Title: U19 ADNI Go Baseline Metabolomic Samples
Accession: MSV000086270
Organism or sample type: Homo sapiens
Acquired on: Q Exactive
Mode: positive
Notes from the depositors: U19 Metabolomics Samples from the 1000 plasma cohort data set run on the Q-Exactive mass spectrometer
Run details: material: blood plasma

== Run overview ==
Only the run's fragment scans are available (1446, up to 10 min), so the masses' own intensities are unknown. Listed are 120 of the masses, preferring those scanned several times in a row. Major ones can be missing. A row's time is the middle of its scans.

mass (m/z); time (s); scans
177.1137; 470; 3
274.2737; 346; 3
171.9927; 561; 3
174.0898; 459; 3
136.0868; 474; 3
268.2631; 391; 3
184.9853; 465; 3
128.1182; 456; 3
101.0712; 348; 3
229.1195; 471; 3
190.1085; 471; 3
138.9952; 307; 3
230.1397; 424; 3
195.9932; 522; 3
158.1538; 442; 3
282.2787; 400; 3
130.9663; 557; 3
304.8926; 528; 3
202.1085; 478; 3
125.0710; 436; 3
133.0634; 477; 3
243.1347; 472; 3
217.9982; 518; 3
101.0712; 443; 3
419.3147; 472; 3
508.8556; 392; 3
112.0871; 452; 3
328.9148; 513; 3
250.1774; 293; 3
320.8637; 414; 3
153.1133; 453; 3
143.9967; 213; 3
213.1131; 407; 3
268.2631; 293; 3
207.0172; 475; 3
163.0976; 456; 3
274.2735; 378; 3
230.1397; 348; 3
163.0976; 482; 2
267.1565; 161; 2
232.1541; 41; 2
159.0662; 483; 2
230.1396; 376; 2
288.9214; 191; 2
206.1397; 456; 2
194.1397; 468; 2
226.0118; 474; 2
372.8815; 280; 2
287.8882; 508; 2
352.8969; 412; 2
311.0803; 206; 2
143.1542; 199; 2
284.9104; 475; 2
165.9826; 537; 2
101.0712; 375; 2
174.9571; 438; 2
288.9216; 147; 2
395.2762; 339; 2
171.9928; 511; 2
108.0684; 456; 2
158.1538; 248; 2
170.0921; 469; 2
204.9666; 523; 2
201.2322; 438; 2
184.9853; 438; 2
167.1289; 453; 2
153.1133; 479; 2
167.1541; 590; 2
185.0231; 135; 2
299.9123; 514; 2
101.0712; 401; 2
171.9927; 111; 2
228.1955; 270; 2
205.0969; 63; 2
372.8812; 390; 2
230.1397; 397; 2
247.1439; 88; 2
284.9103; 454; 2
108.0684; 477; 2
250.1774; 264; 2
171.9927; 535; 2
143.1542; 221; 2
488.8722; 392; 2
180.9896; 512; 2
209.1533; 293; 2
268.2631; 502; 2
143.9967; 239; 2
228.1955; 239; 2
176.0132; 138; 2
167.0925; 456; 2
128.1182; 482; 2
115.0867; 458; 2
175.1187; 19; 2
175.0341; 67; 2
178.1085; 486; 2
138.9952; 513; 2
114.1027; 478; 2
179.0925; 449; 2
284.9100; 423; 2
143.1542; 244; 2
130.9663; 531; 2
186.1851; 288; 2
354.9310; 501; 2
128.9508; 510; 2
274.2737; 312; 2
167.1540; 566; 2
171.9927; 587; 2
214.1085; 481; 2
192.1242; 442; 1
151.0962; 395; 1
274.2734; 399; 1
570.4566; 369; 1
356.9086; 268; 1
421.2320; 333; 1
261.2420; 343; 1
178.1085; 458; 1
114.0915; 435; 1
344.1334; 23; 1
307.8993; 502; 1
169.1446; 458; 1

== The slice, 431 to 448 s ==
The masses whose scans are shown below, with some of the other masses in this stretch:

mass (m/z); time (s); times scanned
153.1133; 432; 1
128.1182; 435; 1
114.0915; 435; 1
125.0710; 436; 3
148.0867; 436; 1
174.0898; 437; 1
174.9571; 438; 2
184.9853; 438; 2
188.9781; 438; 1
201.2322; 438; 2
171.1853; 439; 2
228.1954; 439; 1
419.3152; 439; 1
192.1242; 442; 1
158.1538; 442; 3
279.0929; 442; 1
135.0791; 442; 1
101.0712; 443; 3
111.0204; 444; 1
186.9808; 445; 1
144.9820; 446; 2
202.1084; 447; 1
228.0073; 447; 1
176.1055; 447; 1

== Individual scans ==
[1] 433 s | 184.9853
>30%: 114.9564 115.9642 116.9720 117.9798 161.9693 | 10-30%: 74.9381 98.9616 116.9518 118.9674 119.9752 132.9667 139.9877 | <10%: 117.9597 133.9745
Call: Reads as inorganic or metal-containing ion.

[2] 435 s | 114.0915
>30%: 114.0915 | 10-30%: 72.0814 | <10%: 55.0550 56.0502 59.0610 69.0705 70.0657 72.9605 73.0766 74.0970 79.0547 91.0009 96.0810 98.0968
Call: Assigned ions: 96.0810 C6H10N+, 79.0547 C6H7+, 72.0814 C4H10N+, 70.0657 C4H8N+. C6H12NO+; most likely C6H11NO as [M+H]+. No structure assigned.

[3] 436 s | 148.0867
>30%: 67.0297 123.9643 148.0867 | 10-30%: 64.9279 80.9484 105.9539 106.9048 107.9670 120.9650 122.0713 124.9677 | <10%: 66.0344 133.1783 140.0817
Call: Assigned product ions: 122.0713 C6H8N3+, 67.0297 C3H3N2+, 66.0344 C4H4N+. Best ion formula, uncertain: C8H10N3+.

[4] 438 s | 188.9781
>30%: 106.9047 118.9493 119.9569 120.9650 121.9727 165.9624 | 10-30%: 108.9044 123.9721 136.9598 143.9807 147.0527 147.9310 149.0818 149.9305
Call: Reads as inorganic or metal-containing ion.

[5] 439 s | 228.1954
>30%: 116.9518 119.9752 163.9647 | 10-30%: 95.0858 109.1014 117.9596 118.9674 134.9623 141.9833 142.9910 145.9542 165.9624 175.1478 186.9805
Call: Peaks explained: 175.1478 C13H19+, 109.1014 C8H13+, 95.0858 C7H11+. Best ion formula, uncertain: C13H26NO2+. Some main peaks are unassigned, so the spectrum may be mixed.

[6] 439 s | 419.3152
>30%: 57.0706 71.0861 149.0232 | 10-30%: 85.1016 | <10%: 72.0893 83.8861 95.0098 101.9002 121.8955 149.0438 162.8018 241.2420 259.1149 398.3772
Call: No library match. Formula: undetermined. Fragments with one fitting formula: 149.0232 C8H5O3+, 85.1016 C6H13+.

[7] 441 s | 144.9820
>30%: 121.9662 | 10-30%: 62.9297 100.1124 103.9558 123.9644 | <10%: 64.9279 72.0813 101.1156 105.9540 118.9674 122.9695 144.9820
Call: Reads as inorganic or metal-containing ion.

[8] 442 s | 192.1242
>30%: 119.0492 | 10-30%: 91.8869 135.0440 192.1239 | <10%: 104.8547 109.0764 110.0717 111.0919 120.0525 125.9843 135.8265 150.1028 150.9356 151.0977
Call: Best ion formula, uncertain: C9H14N5+. A better scan would help confirm this.

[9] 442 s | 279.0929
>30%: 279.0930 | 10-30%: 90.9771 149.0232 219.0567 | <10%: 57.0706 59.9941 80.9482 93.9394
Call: Best ion formula, uncertain: C18H16OP+.

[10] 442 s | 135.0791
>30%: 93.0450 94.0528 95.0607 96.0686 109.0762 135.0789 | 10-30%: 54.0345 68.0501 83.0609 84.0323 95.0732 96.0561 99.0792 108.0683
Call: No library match. Formula: undetermined. Losses from the precursor: HCN to 108.0683. Fragments with one fitting formula: 96.0561 C4H6N3+, 95.0607 C5H7N2+, 93.0450 C5H5N2+, 83.0609 C4H7N2+.

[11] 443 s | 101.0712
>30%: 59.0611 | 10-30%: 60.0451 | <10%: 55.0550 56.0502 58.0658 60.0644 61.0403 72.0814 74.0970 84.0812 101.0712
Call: Fragments: 60.0451 C2H6NO+, 59.0611 C2H7N2+. C4H9N2O+; most likely C4H8N2O as [M+H]+. No structure assigned.
Candidates for C4H8N2O [M+H]+, with the chance of each: N-(1-aminoethenyl)acetamide, C=C(N)NC(C)=O, p=0.19; N-(methyliminomethyl)acetamide, CN=CNC(C)=O, p=0.07; none of these, p=0.74

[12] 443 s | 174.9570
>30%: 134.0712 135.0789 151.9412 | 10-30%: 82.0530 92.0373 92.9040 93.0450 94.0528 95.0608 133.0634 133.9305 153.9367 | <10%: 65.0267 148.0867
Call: Reads as inorganic or metal-containing ion. A better scan would help confirm this.

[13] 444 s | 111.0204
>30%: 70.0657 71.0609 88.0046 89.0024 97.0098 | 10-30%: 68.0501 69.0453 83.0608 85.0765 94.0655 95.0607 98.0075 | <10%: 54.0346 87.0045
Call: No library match. Formula: undetermined.

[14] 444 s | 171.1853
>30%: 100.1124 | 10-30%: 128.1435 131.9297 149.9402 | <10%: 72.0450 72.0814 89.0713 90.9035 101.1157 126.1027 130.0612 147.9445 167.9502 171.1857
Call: C10H23N2+; most likely C10H22N2 as [M+H]+. No structure assigned.

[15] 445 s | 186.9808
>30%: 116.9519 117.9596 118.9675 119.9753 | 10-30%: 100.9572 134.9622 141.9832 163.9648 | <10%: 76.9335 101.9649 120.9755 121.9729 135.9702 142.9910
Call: Reads as inorganic or metal-containing ion.

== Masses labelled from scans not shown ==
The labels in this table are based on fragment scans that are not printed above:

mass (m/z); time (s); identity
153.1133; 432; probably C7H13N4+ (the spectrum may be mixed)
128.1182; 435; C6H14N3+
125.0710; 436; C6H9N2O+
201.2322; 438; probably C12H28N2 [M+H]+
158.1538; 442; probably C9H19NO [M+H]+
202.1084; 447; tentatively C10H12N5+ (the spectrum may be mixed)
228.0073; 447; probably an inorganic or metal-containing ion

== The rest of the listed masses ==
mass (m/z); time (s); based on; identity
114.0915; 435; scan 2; probably C6H11NO [M+H]+
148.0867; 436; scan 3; tentatively C8H10N3+
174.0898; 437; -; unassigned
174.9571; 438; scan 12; probably an inorganic or metal-containing ion
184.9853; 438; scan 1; probably an inorganic or metal-containing ion
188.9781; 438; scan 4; probably an inorganic or metal-containing ion
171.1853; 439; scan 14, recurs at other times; probably C10H22N2 [M+H]+ (perhaps background, or a peak's tail)
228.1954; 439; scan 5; tentatively C13H26NO2+ (the spectrum may be mixed)
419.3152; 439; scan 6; unassigned
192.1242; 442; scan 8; tentatively C9H14N5+
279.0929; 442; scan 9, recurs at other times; tentatively C18H16OP+ (perhaps background, or a peak's tail)
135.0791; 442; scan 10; unassigned
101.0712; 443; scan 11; probably C4H8N2O [M+H]+
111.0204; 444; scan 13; unassigned
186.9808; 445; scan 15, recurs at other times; probably an inorganic or metal-containing ion (perhaps background, or a peak's tail)
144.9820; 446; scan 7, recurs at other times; probably an inorganic or metal-containing ion (perhaps background, or a peak's tail)
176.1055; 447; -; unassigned